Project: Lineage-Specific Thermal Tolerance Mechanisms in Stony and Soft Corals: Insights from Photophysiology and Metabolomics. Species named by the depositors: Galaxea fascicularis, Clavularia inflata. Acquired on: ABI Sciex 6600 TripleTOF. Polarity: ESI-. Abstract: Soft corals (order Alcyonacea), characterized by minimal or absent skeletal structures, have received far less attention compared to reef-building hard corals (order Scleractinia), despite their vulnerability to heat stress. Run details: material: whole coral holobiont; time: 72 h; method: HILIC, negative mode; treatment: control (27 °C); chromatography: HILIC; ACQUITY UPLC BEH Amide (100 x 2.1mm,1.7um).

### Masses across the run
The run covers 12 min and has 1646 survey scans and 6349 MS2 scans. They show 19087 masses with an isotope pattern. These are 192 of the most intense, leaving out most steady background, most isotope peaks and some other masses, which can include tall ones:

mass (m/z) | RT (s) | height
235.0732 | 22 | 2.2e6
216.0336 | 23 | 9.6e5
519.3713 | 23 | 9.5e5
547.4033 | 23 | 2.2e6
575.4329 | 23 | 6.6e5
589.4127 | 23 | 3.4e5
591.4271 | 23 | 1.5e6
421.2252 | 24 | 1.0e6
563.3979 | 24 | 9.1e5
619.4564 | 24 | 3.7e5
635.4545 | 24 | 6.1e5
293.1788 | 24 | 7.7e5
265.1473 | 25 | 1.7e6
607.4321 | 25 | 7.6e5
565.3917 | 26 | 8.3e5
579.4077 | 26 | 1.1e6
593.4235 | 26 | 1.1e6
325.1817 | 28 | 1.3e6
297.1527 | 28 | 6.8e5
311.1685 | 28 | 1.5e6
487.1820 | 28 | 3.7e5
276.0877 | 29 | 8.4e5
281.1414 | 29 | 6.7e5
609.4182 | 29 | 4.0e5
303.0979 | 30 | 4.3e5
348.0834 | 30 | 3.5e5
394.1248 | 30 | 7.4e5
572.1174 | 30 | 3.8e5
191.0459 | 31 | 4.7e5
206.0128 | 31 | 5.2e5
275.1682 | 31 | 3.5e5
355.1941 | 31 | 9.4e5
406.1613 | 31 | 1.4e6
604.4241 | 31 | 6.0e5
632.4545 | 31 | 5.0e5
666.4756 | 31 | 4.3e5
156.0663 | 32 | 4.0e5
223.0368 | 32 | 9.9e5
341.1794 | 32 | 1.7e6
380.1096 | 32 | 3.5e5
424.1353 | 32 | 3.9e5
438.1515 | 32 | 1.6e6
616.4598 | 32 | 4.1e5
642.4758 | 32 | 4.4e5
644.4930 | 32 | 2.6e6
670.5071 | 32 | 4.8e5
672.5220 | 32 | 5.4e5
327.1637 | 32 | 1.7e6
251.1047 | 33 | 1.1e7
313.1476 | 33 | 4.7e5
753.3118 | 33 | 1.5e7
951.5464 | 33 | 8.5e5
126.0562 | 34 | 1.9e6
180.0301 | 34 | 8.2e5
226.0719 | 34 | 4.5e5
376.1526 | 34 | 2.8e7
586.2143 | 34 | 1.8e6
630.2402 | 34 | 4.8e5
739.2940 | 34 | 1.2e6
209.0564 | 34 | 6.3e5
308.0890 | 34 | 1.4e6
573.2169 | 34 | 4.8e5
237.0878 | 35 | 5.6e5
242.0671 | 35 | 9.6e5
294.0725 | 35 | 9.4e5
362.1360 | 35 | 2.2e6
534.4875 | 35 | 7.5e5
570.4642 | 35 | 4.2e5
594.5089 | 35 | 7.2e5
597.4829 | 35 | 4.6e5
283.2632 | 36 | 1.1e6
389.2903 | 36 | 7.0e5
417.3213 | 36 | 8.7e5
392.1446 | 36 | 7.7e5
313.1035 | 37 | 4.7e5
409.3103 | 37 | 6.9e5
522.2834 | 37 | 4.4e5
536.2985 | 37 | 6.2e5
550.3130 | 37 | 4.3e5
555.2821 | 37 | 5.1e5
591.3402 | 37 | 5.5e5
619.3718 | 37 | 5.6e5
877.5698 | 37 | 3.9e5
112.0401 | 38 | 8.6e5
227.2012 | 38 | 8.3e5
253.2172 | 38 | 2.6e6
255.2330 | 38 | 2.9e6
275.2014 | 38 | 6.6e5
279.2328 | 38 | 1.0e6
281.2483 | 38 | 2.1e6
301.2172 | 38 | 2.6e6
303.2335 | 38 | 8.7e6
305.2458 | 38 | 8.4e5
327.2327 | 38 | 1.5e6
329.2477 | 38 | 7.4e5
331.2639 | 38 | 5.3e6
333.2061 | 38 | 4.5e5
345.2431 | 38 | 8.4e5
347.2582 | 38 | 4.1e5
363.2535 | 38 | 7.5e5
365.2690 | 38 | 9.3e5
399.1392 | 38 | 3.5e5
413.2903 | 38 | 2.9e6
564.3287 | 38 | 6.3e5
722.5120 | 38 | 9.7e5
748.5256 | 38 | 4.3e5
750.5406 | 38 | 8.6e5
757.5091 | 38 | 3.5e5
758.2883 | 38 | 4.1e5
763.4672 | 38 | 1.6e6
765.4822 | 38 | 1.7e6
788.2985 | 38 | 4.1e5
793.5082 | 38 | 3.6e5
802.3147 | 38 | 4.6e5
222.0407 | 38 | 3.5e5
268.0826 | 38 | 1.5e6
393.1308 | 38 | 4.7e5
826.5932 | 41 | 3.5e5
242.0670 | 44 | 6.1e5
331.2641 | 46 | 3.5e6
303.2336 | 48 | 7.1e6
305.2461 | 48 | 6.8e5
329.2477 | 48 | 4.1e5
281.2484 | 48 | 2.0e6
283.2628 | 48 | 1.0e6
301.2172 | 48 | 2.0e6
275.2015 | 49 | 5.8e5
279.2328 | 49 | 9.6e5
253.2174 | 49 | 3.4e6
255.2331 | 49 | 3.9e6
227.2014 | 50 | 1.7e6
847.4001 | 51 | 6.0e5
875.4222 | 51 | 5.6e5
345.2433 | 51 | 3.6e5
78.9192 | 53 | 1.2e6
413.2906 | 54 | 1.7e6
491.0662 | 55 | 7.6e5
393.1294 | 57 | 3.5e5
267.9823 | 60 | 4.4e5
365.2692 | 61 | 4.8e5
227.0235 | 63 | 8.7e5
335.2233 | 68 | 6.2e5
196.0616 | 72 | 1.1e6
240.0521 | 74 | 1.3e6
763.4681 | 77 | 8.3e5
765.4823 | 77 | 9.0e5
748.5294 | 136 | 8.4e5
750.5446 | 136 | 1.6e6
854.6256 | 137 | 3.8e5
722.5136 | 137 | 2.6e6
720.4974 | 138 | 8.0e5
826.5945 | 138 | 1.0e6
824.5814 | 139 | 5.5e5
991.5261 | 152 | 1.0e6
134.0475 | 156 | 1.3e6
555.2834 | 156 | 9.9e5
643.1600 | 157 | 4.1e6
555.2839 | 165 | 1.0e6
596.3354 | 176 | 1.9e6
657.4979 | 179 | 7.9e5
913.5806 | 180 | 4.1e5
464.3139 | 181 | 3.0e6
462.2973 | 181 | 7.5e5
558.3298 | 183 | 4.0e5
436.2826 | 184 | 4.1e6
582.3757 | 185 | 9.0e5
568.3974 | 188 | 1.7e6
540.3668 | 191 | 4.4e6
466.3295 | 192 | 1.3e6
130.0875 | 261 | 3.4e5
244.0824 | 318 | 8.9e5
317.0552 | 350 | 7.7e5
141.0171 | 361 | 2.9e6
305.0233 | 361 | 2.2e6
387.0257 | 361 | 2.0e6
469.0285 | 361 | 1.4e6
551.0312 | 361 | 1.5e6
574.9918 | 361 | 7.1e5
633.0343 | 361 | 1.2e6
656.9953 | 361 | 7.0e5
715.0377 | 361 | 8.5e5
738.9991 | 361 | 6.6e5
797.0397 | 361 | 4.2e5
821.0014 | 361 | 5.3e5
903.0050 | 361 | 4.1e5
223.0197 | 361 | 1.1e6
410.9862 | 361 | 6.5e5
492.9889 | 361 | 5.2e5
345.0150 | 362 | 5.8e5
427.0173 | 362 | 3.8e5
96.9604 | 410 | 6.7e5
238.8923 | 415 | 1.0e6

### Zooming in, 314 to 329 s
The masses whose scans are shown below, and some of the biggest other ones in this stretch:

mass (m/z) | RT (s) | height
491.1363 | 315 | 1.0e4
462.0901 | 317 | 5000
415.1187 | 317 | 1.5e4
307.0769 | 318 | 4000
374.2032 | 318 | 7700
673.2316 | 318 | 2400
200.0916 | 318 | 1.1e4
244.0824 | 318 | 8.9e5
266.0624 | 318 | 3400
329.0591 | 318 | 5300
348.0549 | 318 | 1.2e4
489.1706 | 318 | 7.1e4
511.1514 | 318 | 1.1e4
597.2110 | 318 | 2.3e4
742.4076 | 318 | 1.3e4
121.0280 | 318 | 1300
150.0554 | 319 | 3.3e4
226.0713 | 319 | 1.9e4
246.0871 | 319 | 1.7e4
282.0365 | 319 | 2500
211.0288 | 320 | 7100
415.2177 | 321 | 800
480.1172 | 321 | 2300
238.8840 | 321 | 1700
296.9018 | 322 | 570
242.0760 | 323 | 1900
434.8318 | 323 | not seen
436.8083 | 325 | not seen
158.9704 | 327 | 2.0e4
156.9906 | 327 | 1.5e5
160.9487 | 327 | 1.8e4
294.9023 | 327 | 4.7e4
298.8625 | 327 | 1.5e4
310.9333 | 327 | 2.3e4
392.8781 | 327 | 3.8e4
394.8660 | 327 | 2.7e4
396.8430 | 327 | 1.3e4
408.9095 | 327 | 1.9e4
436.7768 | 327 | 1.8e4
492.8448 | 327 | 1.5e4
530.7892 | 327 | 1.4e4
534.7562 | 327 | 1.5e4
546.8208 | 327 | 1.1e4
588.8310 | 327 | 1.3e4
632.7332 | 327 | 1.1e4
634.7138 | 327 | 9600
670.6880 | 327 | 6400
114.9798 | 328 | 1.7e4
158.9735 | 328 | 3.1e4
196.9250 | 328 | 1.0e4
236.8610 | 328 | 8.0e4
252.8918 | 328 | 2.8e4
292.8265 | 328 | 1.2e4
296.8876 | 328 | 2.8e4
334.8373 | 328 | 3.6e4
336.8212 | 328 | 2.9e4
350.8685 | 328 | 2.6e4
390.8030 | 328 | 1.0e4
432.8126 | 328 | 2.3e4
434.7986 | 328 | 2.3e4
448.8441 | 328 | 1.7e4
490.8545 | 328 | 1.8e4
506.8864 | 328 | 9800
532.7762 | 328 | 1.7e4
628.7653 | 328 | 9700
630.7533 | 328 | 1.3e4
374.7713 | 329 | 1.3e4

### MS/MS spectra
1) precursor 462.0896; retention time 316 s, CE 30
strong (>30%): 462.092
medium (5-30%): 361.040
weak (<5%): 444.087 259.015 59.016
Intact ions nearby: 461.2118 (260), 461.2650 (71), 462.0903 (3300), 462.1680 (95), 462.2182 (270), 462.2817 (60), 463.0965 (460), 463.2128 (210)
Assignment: Ion formula probably C14H24NO14S-. Confidence 0.78.
Structure candidates for C14H25NO14S [M-H]-, most likely first: CC(=O)NC(C=O)C(O)C(OS(=O)(=O)OC(C=O)C(O)C(O)C(O)CO)C(O)CO: 44% | CC(=O)NC(C=O)C(O)C(OC1OC(CO)C(O)C(O)C1O)C(O)COS(=O)(=O)O (in silico): 4% | other: 52%

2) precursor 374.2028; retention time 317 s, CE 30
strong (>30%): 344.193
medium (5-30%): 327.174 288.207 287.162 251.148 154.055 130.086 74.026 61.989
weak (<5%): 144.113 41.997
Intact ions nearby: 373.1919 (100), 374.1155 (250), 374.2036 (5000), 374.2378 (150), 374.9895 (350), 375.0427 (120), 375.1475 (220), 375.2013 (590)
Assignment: Neutral losses: CH2O to 344.193. Small ions: 74.026 C2H4NO2-. No confident formula. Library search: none.

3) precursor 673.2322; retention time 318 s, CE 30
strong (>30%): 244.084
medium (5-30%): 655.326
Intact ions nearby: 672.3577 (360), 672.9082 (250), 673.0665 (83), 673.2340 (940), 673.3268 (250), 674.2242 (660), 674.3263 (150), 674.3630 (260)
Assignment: Ion formula probably C25H41N2O19-. This scan alone may not settle the call. Confidence 0.79.
Fragment ions: 244.084: C10H14NO6-

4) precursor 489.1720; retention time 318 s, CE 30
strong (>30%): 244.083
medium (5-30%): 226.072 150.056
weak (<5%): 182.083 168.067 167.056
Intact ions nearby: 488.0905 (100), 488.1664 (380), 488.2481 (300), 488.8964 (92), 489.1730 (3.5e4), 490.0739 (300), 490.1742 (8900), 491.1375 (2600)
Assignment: The ion at 244.083 would be the monomer if this is a proton-bound dimer. Tentative formulas, best first: C20H29N2O12- 0.50. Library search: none.

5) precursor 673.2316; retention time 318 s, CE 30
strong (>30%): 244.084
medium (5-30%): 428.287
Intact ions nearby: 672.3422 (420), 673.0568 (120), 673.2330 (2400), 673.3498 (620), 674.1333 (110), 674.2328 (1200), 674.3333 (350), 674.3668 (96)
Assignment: Ion formula probably C25H41N2O19-. This scan alone may not settle the call. Confidence 0.79.
Fragment ions: 244.084: C10H14NO6-

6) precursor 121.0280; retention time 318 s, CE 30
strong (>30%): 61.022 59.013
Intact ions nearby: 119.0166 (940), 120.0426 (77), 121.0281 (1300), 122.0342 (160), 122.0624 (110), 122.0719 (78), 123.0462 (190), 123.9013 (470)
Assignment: C7H5O2-; most likely C7H6O2 as [M-H]-. No structure assigned.

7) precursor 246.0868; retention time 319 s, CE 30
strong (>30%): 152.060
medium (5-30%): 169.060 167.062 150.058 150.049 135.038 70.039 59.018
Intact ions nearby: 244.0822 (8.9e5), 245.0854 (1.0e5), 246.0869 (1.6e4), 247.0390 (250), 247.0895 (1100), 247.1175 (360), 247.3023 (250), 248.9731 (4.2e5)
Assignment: Tentative formulas, best first: C12H12N3O3- 0.33. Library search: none.

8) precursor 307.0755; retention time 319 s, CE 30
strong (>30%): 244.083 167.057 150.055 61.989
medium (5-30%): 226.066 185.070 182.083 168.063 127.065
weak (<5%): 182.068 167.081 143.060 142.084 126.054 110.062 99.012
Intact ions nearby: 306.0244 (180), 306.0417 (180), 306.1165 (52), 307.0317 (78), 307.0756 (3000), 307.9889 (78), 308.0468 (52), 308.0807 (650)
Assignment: Tentative formulas, best first: C14H15N2O4S- 0.52. Under C14H15N2O4S-: assigned ions: 182.083 C9H12NO3-, 150.055 C8H8NO2-, 143.060 C9H7N2-. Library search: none.

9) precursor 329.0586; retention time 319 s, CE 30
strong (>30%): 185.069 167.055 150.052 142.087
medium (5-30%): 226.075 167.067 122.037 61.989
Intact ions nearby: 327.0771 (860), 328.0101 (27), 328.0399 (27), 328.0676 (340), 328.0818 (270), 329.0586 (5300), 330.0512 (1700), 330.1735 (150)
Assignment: Tentative formulas, best first: C8H17N4O6S2- 0.13. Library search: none.

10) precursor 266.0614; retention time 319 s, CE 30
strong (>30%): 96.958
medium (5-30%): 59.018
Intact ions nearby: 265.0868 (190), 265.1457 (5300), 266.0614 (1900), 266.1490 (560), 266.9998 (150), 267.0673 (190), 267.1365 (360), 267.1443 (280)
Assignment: Ion formula probably C10H13NNaO6-. Another ion of the same compound would help confirm this. Some main peaks are unassigned, so the spectrum may be mixed.

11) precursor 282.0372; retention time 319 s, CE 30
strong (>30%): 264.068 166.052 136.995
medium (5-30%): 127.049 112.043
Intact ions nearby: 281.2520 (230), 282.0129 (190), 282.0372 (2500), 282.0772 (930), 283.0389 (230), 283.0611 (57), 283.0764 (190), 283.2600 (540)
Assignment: Ion formula probably C9H13ClNO7-. Another ion of the same compound would help confirm this.

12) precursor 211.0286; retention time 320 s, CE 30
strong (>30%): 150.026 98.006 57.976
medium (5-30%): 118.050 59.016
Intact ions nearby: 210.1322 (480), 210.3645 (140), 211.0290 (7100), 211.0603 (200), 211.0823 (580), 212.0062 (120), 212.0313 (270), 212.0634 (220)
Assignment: Ion formula probably C7H7N4O2S-. This scan alone may not settle the call. Confidence 0.73.
Fragment ions: 98.006: C4H4NS- | 57.976: CNS-

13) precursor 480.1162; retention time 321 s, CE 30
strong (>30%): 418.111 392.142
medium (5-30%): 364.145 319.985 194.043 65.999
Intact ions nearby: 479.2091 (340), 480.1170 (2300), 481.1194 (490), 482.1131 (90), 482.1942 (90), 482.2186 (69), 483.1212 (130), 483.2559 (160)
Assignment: Tentative formulas, best first: C14H27NO15P- 0.21. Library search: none.

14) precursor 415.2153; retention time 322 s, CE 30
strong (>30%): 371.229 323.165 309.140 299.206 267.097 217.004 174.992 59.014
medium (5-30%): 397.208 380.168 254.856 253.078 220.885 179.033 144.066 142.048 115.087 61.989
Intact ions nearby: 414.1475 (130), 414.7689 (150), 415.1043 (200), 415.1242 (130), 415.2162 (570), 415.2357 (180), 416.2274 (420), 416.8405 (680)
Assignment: Small ions: 115.087 C5H11N2O-, 59.014 C2H3O2-. No confident formula. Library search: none. The spectrum may be mixed.

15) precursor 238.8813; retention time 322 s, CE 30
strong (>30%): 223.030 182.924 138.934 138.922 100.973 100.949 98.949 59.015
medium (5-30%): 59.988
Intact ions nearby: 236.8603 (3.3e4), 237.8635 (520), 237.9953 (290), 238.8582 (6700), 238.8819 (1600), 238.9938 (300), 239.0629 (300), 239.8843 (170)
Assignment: Likely inorganic or metal-containing ion. Confidence 0.80. The spectrum may be mixed.

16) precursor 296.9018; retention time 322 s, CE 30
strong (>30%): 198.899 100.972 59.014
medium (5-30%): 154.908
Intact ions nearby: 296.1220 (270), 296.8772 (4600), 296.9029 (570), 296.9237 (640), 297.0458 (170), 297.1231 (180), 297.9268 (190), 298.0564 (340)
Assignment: Likely inorganic or metal-containing ion. Confidence 0.80. The spectrum may be mixed.

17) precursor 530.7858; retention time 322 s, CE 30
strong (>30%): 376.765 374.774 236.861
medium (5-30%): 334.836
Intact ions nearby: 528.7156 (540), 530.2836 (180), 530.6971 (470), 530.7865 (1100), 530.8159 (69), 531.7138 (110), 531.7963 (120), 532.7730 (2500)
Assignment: Likely inorganic or metal-containing ion. This scan alone may not settle the call. Confidence 0.76.

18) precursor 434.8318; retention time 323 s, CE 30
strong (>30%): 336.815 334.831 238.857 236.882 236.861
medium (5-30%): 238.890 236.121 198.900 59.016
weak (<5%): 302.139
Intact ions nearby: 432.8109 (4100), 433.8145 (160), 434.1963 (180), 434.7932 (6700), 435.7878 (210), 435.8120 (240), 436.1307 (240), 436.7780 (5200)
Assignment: Likely inorganic or metal-containing ion. Confidence 0.80.

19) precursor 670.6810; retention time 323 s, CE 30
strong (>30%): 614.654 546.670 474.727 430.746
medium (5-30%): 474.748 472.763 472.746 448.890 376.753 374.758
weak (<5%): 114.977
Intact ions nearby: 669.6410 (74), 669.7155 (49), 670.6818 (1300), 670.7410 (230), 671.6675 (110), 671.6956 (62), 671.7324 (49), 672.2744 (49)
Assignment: Likely inorganic or metal-containing ion. This scan alone may not settle the call. Confidence 0.78.

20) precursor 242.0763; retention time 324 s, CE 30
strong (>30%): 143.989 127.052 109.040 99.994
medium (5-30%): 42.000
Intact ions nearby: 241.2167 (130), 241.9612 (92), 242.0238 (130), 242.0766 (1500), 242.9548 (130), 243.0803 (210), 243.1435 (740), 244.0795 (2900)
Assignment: C9H12N3O5-; most likely C9H13N3O5 as [M-H]-. No structure assigned. This scan alone may not settle the call. Confidence 0.73.
Fragment ions: 127.052: C5H7N2O2- | 109.040: C5H5N2O-

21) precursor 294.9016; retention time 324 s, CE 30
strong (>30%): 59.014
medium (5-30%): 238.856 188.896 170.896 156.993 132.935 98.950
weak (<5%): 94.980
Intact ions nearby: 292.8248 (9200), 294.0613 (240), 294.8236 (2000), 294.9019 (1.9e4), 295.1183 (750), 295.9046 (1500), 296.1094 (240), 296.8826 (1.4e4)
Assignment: Small ions: 59.014 C2H3O2-. Tentative formulas, best first: C8H5BrClO5- 0.43. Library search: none.

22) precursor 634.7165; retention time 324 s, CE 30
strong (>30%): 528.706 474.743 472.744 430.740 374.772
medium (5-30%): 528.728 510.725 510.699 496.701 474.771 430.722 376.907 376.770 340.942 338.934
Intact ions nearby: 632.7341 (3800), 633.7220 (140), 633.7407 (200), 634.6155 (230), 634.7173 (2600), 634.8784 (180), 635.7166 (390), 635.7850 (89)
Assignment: Likely inorganic or metal-containing ion. Confidence 0.80.

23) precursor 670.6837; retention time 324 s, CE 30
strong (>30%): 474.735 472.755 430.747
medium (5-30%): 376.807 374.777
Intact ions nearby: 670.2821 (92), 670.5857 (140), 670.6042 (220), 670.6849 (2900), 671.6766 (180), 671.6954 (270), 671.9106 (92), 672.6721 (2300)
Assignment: Likely inorganic or metal-containing ion. Confidence 0.80.

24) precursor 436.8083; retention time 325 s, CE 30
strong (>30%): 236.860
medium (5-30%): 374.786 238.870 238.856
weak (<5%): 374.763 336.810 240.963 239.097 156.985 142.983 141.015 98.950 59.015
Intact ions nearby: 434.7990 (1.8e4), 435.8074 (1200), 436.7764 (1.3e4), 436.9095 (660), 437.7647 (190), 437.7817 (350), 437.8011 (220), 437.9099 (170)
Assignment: Likely inorganic or metal-containing ion. Confidence 0.80.

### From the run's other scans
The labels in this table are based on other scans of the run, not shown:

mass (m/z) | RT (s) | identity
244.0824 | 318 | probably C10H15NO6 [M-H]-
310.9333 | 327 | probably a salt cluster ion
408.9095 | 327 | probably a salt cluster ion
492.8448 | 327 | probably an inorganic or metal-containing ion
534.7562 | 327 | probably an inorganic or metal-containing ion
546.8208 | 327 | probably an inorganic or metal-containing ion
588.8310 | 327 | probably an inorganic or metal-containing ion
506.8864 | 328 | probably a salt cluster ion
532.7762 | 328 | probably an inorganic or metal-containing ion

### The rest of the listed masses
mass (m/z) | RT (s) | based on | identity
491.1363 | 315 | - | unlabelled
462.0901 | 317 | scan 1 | tentatively C14H24NO14S-
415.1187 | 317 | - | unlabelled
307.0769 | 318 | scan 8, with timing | probably [M+NO3]- of the molecule that gives 244.0824 (C10H15NO6)
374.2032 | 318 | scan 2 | unlabelled
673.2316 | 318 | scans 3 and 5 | tentatively C25H41N2O19-
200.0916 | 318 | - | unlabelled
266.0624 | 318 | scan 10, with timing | probably [M+Na-2H]- of the molecule that gives 244.0824 (C10H15NO6)
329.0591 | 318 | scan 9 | unlabelled
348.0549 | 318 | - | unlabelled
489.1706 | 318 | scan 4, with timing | probably [2M-H]- of the molecule that gives 244.0824 (C10H15NO6)
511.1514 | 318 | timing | probably [2M+Na-2H]- of the molecule that gives 244.0824 (C10H15NO6)
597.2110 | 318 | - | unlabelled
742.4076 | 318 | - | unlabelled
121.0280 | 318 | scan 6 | probably C7H6O2 [M-H]-
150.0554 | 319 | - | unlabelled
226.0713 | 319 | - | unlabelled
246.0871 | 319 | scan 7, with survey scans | probably an isotope peak of 244.0824
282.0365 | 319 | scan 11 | tentatively C9H13ClNO7-
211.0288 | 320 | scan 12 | tentatively C7H7N4O2S-
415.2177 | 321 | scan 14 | unlabelled
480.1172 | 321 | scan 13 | unlabelled
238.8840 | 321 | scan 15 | probably an inorganic or metal-containing ion
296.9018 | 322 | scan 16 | probably an inorganic or metal-containing ion
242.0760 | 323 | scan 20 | probably C9H13N3O5 [M-H]-
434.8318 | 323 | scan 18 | probably an inorganic or metal-containing ion (not in the survey scan, so doubtful)
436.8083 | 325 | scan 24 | probably an inorganic or metal-containing ion (not in the survey scan, so doubtful)
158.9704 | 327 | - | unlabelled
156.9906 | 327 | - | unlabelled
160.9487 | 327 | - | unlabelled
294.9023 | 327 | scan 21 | unlabelled
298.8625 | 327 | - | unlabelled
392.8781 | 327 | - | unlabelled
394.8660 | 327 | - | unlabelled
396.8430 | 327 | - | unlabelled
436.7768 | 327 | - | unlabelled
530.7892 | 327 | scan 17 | probably an inorganic or metal-containing ion
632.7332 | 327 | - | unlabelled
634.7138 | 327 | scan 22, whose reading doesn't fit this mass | unlabelled
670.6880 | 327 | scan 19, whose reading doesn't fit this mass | unlabelled
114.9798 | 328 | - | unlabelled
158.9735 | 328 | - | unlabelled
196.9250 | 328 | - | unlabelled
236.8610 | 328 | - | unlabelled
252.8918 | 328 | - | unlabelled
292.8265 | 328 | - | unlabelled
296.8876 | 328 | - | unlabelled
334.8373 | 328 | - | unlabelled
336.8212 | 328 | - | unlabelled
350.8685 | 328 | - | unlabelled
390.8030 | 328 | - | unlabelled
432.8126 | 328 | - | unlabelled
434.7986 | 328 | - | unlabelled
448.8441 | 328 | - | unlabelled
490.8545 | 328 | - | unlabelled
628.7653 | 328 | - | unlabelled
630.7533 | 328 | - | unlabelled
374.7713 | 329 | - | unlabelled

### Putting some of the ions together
- At 318 s, 5 masses probably come from one molecule, C10H15NO6: 244.0824 [M-H]-, 307.0769 [M+NO3]-, 266.0624 [M+Na-2H]-, 489.1706 [2M-H]- and 511.1514 [2M+Na-2H]-.